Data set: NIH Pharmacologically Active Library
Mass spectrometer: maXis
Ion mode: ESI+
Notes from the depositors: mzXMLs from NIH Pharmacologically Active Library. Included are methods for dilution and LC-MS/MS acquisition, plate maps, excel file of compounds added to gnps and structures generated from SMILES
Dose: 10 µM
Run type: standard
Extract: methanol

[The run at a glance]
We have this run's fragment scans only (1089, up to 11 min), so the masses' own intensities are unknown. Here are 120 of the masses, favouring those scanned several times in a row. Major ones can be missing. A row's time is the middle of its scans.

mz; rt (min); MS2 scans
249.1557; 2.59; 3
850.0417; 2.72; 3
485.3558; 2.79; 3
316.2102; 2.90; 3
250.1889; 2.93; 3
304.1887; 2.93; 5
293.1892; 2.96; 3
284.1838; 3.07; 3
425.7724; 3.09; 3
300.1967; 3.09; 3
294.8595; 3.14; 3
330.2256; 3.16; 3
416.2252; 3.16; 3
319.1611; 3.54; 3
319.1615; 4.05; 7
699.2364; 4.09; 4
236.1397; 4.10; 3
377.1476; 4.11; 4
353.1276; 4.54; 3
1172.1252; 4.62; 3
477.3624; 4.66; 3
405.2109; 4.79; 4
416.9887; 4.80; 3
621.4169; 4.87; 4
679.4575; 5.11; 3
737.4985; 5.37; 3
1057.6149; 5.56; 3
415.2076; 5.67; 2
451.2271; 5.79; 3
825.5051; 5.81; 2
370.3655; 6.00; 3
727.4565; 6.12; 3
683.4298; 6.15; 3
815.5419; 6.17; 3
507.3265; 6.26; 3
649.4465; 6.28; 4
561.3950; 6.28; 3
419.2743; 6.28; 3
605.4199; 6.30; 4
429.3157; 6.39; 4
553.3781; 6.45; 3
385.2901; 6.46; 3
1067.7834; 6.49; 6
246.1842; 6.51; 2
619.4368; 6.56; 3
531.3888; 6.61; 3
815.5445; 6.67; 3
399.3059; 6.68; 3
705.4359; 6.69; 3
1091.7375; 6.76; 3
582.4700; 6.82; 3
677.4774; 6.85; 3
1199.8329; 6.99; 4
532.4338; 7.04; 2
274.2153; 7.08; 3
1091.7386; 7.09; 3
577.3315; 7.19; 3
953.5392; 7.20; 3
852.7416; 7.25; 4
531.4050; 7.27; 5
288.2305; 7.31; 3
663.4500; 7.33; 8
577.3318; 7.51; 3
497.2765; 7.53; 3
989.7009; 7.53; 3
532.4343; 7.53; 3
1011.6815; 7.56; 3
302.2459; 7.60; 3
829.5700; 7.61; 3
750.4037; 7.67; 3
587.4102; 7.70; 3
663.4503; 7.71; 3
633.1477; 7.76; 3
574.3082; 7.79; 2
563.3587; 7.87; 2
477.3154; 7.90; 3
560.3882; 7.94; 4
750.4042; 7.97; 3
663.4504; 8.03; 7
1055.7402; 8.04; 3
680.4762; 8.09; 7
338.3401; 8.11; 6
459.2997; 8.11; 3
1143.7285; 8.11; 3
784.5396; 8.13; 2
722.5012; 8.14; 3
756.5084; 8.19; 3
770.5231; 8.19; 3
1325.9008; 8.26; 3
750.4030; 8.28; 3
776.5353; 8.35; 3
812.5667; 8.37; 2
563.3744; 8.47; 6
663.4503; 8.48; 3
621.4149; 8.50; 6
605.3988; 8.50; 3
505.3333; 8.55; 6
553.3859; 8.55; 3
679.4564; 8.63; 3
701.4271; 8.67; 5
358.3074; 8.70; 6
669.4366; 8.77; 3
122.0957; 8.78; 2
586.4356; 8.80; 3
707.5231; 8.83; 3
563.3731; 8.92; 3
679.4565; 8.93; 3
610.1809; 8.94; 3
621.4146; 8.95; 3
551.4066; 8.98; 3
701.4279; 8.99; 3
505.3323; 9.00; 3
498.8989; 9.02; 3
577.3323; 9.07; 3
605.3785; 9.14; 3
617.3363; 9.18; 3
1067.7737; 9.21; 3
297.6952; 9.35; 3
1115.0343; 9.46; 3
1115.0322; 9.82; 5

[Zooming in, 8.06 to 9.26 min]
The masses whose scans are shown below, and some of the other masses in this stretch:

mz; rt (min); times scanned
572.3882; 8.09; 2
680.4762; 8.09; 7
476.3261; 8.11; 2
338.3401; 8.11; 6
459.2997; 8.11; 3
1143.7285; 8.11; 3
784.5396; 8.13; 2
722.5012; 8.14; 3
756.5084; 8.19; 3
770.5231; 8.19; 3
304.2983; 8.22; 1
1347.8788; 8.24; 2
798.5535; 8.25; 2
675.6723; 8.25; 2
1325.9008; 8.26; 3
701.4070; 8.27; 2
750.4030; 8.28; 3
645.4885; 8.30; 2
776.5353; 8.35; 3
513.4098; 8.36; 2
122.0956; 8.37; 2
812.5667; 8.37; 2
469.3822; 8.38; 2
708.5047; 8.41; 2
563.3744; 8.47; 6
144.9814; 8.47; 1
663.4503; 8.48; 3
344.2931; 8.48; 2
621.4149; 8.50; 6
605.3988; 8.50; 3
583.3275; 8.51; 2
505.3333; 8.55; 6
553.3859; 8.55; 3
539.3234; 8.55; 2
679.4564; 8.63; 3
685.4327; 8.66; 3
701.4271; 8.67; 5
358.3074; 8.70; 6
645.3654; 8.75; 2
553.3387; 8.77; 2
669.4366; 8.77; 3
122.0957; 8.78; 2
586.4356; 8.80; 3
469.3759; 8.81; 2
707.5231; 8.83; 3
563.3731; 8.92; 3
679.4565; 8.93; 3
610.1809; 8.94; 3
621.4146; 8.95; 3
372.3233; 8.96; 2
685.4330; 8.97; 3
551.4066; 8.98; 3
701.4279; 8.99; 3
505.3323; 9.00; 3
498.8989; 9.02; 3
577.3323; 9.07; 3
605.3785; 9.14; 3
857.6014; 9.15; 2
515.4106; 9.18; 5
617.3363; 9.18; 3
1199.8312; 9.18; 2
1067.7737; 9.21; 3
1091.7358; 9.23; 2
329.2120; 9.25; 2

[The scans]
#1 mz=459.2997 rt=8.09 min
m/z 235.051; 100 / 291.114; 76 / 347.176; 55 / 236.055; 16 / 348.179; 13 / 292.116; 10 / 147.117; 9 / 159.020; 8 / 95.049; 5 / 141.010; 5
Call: C28H44O3P+; most likely C28H43O3P as [M+H]+. No structure assigned. A better scan would help confirm this.
Possible structures for C28H43O3P [M+H]+ (probability):
  bis(2,4-ditert-butylphenyl) hydrogen phosphite, CC(C)(C)c1ccc(OP(O)Oc2ccc(C(C)(C)C)cc2C(C)(C)C)c(C(C)(C)C)c1 44%
  bis(3,5-ditert-butylphenyl) hydrogen phosphite, CC(C)(C)c1cc(OP(O)Oc2cc(C(C)(C)C)cc(C(C)(C)C)c2)cc(C(C)(C)C)c1 3%
  bis(3,4-ditert-butylphenyl) hydrogen phosphite, CC(C)(C)c1ccc(OP(O)Oc2ccc(C(C)(C)C)c(C(C)(C)C)c2)cc1C(C)(C)C 3%
  not listed 50%
Assigned peaks:
  147.117 = C11H15+
  159.020 = C6H8O3P+
  291.114 = C16H20O3P+ loss of C12H24
  347.176 = C20H28O3P+ loss of C8H16

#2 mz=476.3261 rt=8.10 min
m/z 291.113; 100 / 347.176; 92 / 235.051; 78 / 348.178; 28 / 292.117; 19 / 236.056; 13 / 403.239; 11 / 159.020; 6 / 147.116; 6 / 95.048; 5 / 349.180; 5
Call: Elutes with scan 1, and the two masses fit one molecule, C28H43O3P, as [M+H]+ there and [M+NH4]+ here. Tentatively bis(2,4-ditert-butylphenyl) hydrogen phosphite, CC(C)(C)c1ccc(OP(O)Oc2ccc(C(C)(C)C)cc2C(C)(C)C)c(C(C)(C)C)c1 (C28H43O3P, [M+NH4]+).
Possible structures for C28H43O3P [M+NH4]+ (probability):
  bis(2,4-ditert-butylphenyl) hydrogen phosphite, CC(C)(C)c1ccc(OP(O)Oc2ccc(C(C)(C)C)cc2C(C)(C)C)c(C(C)(C)C)c1 55%
  not listed 45%
Assigned peaks:
  147.116 = C11H15+
  159.020 = C6H8O3P+
  291.113 = C16H20O3P+ loss of C12H27N
  347.176 = C20H28O3P+ loss of C8H19N
  403.239 = C24H36O3P+ loss of C4H11N

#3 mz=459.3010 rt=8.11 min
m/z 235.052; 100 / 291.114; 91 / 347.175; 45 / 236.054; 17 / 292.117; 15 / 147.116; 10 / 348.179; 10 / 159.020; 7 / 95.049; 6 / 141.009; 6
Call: Appears at about the same time as scan 2, and together they fit one molecule, C28H43O3P, as [M+NH4]+ there and [M+H]+ here. That would make the ion C28H44O3P+.
Possible structures for C28H43O3P [M+H]+ (probability):
  bis(2,4-ditert-butylphenyl) hydrogen phosphite, CC(C)(C)c1ccc(OP(O)Oc2ccc(C(C)(C)C)cc2C(C)(C)C)c(C(C)(C)C)c1 49%
  bis(3,5-ditert-butylphenyl) hydrogen phosphite, CC(C)(C)c1cc(OP(O)Oc2cc(C(C)(C)C)cc(C(C)(C)C)c2)cc(C(C)(C)C)c1 3%
  bis(3,4-ditert-butylphenyl) hydrogen phosphite, CC(C)(C)c1ccc(OP(O)Oc2ccc(C(C)(C)C)c(C(C)(C)C)c2)cc1C(C)(C)C 3%
  not listed 45%
Assigned peaks:
  147.116 = C11H15+
  159.020 = C6H8O3P+
  291.114 = C16H20O3P+ loss of C12H24
  347.175 = C20H28O3P+ loss of C8H16

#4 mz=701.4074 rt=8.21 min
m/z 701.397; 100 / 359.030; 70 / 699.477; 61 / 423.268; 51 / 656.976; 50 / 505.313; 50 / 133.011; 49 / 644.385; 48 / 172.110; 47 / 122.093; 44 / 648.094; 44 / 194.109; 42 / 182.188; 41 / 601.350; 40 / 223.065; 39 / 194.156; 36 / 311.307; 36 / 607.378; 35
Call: Tentative composition C42H63KO4P+. Another ion of the same compound would help confirm this.

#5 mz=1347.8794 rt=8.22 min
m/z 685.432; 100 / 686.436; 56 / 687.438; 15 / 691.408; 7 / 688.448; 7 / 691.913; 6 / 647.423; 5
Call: The ion is C84H126NaO8P2+. Another ion of the same compound would help confirm this. Some main peaks are unassigned, so the spectrum may be mixed.

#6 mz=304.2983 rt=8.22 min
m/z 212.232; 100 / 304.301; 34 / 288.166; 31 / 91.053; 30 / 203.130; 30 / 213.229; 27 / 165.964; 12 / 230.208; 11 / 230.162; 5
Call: Tentative composition C21H38N+. Some main peaks are unassigned, so the spectrum may be mixed.

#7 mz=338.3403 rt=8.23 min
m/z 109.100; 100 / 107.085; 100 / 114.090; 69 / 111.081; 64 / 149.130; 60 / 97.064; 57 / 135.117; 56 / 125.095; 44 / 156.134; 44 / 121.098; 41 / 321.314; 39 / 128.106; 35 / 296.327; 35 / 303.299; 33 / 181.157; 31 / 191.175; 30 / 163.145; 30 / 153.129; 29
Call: Tentatively the lipid FA 22:1 amide (C22H43NO, [M+H]+).
Assigned peaks:
  97.064 = C6H9O+
  107.085 = C8H11+
  109.100 = C8H13+
  111.081 = C7H11O+
  114.090 = C6H12NO+
  125.095 = C8H13O+
  128.106 = C7H14NO+
  135.117 = C10H15+
  149.130 = C11H17+
  181.157 = C12H21O+ loss of C10H23N
  321.314 = C22H41O+ loss of NH3

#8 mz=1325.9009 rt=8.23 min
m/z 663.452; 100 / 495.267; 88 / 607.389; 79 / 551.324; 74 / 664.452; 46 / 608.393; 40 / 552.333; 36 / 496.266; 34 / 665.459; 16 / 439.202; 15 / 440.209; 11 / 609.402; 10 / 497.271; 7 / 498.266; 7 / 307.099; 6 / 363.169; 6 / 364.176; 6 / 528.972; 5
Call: Tentative composition C84H127O8P2+. Another ion of the same compound would help confirm this. Some main peaks are unassigned, so the spectrum may be mixed.

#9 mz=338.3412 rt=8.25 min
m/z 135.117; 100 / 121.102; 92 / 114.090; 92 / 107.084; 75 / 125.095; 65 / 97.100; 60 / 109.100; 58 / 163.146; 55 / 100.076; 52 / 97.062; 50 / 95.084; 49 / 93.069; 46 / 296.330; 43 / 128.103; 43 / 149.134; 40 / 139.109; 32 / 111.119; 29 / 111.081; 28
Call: Tentative composition C22H44NO+. A better scan would help confirm this.
Assigned peaks:
  93.069 = C7H9+
  95.084 = C7H11+
  97.100 = C7H13+
  100.076 = C5H10NO+
  107.084 = C8H11+
  109.100 = C8H13+
  111.081 = C7H11O+
  114.090 = C6H12NO+
  121.102 = C9H13+
  125.095 = C8H13O+
  135.117 = C10H15+
  149.134 = C11H17+
  163.146 = C12H19+
  296.330 = C20H42N+ loss of C2H2O

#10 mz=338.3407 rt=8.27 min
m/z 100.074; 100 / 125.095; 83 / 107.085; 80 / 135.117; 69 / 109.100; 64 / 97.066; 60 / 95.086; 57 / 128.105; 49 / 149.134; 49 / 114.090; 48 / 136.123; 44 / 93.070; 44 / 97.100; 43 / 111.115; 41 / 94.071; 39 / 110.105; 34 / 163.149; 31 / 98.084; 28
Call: Tentative composition C22H44NO+.
Assigned peaks:
  93.070 = C7H9+
  95.086 = C7H11+
  97.066 = C6H9O+
  97.100 = C7H13+
  100.074 = C5H10NO+
  107.085 = C8H11+
  109.100 = C8H13+
  111.115 = C8H15+
  114.090 = C6H12NO+
  125.095 = C8H13O+
  128.105 = C7H14NO+
  135.117 = C10H15+
  163.149 = C12H19+

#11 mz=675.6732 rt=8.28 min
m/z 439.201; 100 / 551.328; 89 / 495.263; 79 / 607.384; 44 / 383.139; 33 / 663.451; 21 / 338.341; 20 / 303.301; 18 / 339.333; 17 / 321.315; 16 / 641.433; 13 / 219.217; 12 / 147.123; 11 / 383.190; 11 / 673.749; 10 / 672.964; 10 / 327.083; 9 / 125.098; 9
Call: Tentative composition C44H87N2O2+. A better scan would help confirm this. Some main peaks are unassigned, so the spectrum may be mixed.

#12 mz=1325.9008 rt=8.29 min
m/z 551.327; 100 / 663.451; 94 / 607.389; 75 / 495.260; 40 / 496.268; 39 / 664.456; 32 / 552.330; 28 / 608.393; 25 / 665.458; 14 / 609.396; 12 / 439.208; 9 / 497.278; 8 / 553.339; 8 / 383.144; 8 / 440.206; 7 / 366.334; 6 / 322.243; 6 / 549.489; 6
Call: Tentative composition C84H127O8P2+. Another ion of the same compound would help confirm this. Some main peaks are unassigned, so the spectrum may be mixed.

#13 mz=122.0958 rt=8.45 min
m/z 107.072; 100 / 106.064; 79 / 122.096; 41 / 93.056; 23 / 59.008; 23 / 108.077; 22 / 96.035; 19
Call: Tentatively N,N-Dimethylaniline, CN(C)c1ccccc1 (C8H11N, [M+H]+).
Possible structures for C8H11N [M+H]+ (probability):
  N,N-Dimethylaniline, CN(C)c1ccccc1 57%
  2,4,6-Trimethylpyridine, Cc1cc(C)nc(C)c1 5%
  not listed 38%
Assigned peaks:
  106.064 = C7H8N+ loss of CH4
  122.096 = C8H12N+ (precursor)

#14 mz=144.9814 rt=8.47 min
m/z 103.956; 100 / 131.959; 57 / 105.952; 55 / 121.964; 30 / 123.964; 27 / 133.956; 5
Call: Likely inorganic or metal-containing ion. A better scan would help confirm this.

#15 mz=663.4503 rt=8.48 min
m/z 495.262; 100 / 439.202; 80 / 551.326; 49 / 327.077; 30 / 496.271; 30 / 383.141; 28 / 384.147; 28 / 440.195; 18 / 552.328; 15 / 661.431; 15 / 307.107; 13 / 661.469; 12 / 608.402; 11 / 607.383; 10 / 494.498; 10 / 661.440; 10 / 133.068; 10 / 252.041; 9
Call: [M+H]+ of C42H63O4P; a weak lead is Tris(2,4-di-tert-butylphenyl)phosphate, CC(C)(C)c1ccc(OP(=O)(Oc2ccc(C(C)(C)C)cc2C(C)(C)C)Oc2ccc(C(C)(C)C)cc2C(C)(C)C)c(C(C)(C)C)c1 or something close to it.
Possible structures for C42H63O4P [M+H]+ (probability):
  Tris(2,4-di-tert-butylphenyl)phosphate, CC(C)(C)c1ccc(OP(=O)(Oc2ccc(C(C)(C)C)cc2C(C)(C)C)Oc2ccc(C(C)(C)C)cc2C(C)(C)C)c(C(C)(C)C)c1 40%
  tris(3,4-ditert-butylphenyl) phosphate, CC(C)(C)c1ccc(OP(=O)(Oc2ccc(C(C)(C)C)c(C(C)(C)C)c2)Oc2ccc(C(C)(C)C)c(C(C)(C)C)c2)cc1C(C)(C)C 5%
  tris(2,5-ditert-butylphenyl) phosphate, CC(C)(C)c1ccc(C(C)(C)C)c(OP(=O)(Oc2cc(C(C)(C)C)ccc2C(C)(C)C)Oc2cc(C(C)(C)C)ccc2C(C)(C)C)c1 4%
  tris(3,5-ditert-butylphenyl) phosphate, CC(C)(C)c1cc(OP(=O)(Oc2cc(C(C)(C)C)cc(C(C)(C)C)c2)Oc2cc(C(C)(C)C)cc(C(C)(C)C)c2)cc(C(C)(C)C)c1 4%
  tris(2,3-ditert-butylphenyl) phosphate, CC(C)(C)c1cccc(OP(=O)(Oc2cccc(C(C)(C)C)c2C(C)(C)C)Oc2cccc(C(C)(C)C)c2C(C)(C)C)c1C(C)(C)C 3%
  not listed 44%
Assigned peaks:
  383.141 = C22H24O4P+
  439.202 = C26H32O4P+
  495.262 = C30H40O4P+ loss of C12H24
  551.326 = C34H48O4P+ loss of C8H16
  607.383 = C38H56O4P+ loss of C4H8

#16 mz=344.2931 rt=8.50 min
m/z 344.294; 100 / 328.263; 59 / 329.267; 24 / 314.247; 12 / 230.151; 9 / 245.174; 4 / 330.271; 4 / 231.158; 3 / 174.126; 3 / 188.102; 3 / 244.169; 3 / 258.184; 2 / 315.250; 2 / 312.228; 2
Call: Tentative composition C23H38NO+. A better scan would help confirm this.
Assigned peaks:
  174.126 = C12H16N+ loss of C11H22O
  230.151 = C15H20NO+ loss of C8H18
  244.169 = C16H22NO+ loss of C7H16
  258.184 = C17H24NO+ loss of C6H14
  314.247 = C21H32NO+ loss of C2H6
  328.263 = C22H34NO+ loss of CH4
  344.294 = C23H38NO+ (precursor)

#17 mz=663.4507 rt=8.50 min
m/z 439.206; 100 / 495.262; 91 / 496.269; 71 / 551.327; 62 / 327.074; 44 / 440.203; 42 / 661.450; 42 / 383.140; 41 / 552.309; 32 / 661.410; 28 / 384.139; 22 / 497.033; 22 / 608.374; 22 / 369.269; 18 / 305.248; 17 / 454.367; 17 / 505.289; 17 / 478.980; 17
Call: The ion is C42H64O4P+.
Possible structures for C42H63O4P [M+H]+ (probability):
  Tris(2,4-di-tert-butylphenyl)phosphate, CC(C)(C)c1ccc(OP(=O)(Oc2ccc(C(C)(C)C)cc2C(C)(C)C)Oc2ccc(C(C)(C)C)cc2C(C)(C)C)c(C(C)(C)C)c1 43%
  not listed 57%
Assigned peaks:
  327.074 = C18H16O4P+
  383.140 = C22H24O4P+
  439.206 = C26H32O4P+
  495.262 = C30H40O4P+ loss of C12H24
  505.289 = C32H42O3P+ loss of C10H22O
  551.327 = C34H48O4P+ loss of C8H16

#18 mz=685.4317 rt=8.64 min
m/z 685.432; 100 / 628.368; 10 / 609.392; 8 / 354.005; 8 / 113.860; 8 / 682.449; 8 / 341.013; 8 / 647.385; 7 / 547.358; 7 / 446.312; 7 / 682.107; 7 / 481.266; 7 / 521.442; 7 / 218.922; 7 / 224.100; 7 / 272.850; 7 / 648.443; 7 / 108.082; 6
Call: Tentative composition C42H63NaO4P+. Another ion of the same compound would help confirm this.

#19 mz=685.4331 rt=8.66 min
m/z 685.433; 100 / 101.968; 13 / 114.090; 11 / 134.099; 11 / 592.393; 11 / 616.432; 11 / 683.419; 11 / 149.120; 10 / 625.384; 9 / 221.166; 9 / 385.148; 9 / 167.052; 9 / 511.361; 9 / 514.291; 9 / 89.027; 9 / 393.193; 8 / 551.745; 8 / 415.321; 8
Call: Tentative composition C42H63NaO4P+. Another ion of the same compound would help confirm this.

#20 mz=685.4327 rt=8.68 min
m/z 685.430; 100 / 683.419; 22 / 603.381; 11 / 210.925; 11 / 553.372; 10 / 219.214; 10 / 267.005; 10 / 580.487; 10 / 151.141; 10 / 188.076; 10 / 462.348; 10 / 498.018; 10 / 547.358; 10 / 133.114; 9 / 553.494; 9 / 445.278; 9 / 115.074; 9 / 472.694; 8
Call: Tentative composition C42H63NaO4P+. Another ion of the same compound would help confirm this.

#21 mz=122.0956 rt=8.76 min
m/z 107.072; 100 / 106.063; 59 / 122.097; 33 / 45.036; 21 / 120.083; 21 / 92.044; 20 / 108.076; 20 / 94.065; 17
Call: Tentatively N,N-Dimethylaniline, CN(C)c1ccccc1 (C8H11N, [M+H]+).
Possible structures for C8H11N [M+H]+ (probability):
  N,N-Dimethylaniline, CN(C)c1ccccc1 58%
  2,4,6-Trimethylpyridine, Cc1cc(C)nc(C)c1 5%
  not listed 37%
Assigned peaks:
  94.065 = C6H8N+ loss of C2H4
  106.063 = C7H8N+ loss of CH4
  122.097 = C8H12N+ (precursor)

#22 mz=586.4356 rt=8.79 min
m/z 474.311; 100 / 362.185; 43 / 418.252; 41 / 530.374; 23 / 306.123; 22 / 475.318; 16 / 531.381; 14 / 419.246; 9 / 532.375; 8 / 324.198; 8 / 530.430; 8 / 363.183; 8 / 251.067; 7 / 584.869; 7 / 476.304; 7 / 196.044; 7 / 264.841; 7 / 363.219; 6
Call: C36H61NO3P+; most likely C36H60NO3P as [M+H]+. No structure assigned. Likely class: Benzene and substituted derivatives.
Possible structures for C36H60NO3P [M+H]+ (probability):
  CCCCN(CCCC)P(=O)(Oc1ccc(C(C)(C)C)cc1C(C)(C)C)Oc1ccc(C(C)(C)C)cc1C(C)(C)C (in silico) 11%
  CC(C)(C)c1cc(C(C)(C)C)c(OP(N)(=O)Oc2c(C(C)(C)C)cc(C(C)(C)C)cc2C(C)(C)C)c(C(C)(C)C)c1 (in silico) 3%
  not listed 86%
Assigned peaks:
  362.185 = C20H29NO3P+
  418.252 = C24H37NO3P+ loss of C12H24
  474.311 = C28H45NO3P+ loss of C8H16
  530.374 = C32H53NO3P+ loss of C4H8

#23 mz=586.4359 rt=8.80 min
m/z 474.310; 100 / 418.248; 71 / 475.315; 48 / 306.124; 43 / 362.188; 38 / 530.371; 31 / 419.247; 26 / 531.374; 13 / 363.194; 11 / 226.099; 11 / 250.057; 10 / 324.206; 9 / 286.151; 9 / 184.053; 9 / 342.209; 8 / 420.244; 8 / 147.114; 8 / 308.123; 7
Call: C36H61NO3P+; most likely C36H60NO3P as [M+H]+. No structure assigned.
Possible structures for C36H60NO3P [M+H]+ (probability):
  CCCCN(CCCC)P(=O)(Oc1ccc(C(C)(C)C)cc1C(C)(C)C)Oc1ccc(C(C)(C)C)cc1C(C)(C)C (in silico) 11%
  CC(C)(C)c1cc(C(C)(C)C)c(OP(N)(=O)Oc2c(C(C)(C)C)cc(C(C)(C)C)cc2C(C)(C)C)c(C(C)(C)C)c1 (in silico) 3%
  not listed 86%
Assigned peaks:
  362.188 = C20H29NO3P+
  418.248 = C24H37NO3P+ loss of C12H24
  474.310 = C28H45NO3P+ loss of C8H16
  530.371 = C32H53NO3P+ loss of C4H8

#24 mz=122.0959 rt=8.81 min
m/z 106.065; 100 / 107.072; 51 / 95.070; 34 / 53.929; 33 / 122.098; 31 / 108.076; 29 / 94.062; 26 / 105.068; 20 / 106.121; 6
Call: C8H12N+; most likely C8H11N as [M+H]+. No structure assigned.
Possible structures for C8H11N [M+H]+ (probability):
  N,N-Dimethylaniline, CN(C)c1ccccc1 37%
  5-Ethyl-2-methylpyridine, CCc1ccc(C)nc1 4%
  3,5-Xylidine, Cc1cc(C)cc(N)c1 3%
  not listed 56%
Assigned peaks:
  105.068 = C8H9+ loss of NH3
  106.065 = C7H8N+ loss of CH4
  122.098 = C8H12N+ (precursor)

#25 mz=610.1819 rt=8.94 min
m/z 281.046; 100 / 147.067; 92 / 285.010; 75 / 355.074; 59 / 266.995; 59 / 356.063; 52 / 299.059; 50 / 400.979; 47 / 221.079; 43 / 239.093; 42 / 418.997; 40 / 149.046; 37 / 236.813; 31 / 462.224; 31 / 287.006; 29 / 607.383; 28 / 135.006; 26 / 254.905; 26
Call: Likely siloxane background ion. A better scan would help confirm this.

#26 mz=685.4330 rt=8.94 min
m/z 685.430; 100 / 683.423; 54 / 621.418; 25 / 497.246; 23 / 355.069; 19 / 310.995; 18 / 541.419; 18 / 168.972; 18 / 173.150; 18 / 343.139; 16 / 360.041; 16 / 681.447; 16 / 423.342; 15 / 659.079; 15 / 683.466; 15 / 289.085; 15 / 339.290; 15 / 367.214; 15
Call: Tentative composition C42H63NaO4P+. Another ion of the same compound would help confirm this.

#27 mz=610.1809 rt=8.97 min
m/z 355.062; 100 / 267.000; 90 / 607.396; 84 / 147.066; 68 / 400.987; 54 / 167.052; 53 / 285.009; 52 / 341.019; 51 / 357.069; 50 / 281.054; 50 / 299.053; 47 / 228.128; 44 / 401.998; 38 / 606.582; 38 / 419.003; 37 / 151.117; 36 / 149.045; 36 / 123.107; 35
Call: Likely siloxane background ion. A better scan would help confirm this.

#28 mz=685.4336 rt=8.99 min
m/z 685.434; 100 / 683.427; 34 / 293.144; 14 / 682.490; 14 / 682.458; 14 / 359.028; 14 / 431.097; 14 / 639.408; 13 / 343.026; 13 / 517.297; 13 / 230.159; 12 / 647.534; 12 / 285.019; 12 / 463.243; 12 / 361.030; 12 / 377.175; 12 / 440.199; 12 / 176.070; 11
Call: Tentative composition C42H63NaO4P+. Another ion of the same compound would help confirm this.

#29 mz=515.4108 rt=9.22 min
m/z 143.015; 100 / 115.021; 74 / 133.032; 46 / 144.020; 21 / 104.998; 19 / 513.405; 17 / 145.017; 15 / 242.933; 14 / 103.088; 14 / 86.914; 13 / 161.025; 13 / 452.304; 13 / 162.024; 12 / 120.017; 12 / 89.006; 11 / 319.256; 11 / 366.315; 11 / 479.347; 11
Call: Tentative composition C30H59O4S+.
Assigned peaks:
  89.006 = C3H5OS+
  115.021 = C5H7OS+
  133.032 = C5H9O2S+
  143.015 = C6H7O2S+
  161.025 = C6H9O3S+

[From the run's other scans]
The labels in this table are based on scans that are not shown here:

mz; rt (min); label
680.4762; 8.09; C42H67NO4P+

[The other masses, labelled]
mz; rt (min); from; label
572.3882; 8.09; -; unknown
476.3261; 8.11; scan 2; tentatively bis(2,4-ditert-butylphenyl) hydrogen phosphite, C28H43O3P [M+NH4]+, usually a lab contaminant
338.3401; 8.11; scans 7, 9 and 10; tentatively FA 22:1 amide, C22H43NO [M+H]+, usually a lab contaminant
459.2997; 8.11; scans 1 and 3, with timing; probably [M+H]+ of the molecule that gives 476.3261 (C28H43O3P), usually a lab contaminant
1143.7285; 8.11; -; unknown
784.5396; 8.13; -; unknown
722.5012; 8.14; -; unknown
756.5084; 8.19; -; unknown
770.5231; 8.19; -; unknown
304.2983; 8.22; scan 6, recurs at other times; tentatively C21H38N+ (the spectrum may be mixed) (perhaps background, or a peak's tail)
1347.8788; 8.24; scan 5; probably C84H126NaO8P2+ (the spectrum may be mixed)
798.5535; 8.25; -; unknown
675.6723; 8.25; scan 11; tentatively C44H87N2O2+ (the spectrum may be mixed)
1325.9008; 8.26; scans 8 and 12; tentatively C84H127O8P2+ (the spectrum may be mixed)
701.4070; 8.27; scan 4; tentatively C42H63KO4P+
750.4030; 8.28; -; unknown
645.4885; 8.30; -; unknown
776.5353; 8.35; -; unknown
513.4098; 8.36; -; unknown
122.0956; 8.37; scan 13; tentatively N,N-Dimethylaniline, C8H11N [M+H]+, usually a lab contaminant
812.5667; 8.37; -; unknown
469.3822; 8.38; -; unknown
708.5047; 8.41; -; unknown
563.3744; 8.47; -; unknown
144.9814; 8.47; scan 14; probably an inorganic or metal-containing ion
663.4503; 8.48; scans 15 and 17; tentatively Tris(2,4-di-tert-butylphenyl)phosphate or an isomer, C42H63O4P [M+H]+, usually a lab contaminant
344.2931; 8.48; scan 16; tentatively C23H38NO+
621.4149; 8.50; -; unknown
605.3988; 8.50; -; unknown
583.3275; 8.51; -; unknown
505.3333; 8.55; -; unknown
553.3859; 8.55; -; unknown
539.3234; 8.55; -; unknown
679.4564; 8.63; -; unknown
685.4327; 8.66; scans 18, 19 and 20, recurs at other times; tentatively C42H63NaO4P+ (perhaps background, or a peak's tail)
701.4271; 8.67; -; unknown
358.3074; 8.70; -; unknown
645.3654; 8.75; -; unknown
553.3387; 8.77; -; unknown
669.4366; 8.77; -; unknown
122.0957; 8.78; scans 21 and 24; tentatively N,N-Dimethylaniline, C8H11N [M+H]+, usually a lab contaminant
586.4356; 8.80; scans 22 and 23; probably C36H60NO3P [M+H]+
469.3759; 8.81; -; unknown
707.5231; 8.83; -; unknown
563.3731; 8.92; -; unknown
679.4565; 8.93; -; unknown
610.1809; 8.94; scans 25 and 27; probably a siloxane background ion
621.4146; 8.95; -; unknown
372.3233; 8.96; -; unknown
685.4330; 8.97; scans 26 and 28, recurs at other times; tentatively C42H63NaO4P+ (perhaps background, or a peak's tail)
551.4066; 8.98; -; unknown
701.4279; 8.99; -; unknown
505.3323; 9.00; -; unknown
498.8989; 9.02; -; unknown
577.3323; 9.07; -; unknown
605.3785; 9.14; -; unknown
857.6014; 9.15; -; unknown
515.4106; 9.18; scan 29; tentatively C30H59O4S+
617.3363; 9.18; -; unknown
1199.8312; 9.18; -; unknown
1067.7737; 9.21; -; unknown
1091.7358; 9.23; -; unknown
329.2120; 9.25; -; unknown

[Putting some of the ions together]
- At 8.11 min, 2 masses probably come from one molecule, tentatively bis(2,4-ditert-butylphenyl) hydrogen phosphite (C28H43O3P), usually a lab contaminant: 476.3261 [M+NH4]+ and 459.2997 [M+H]+.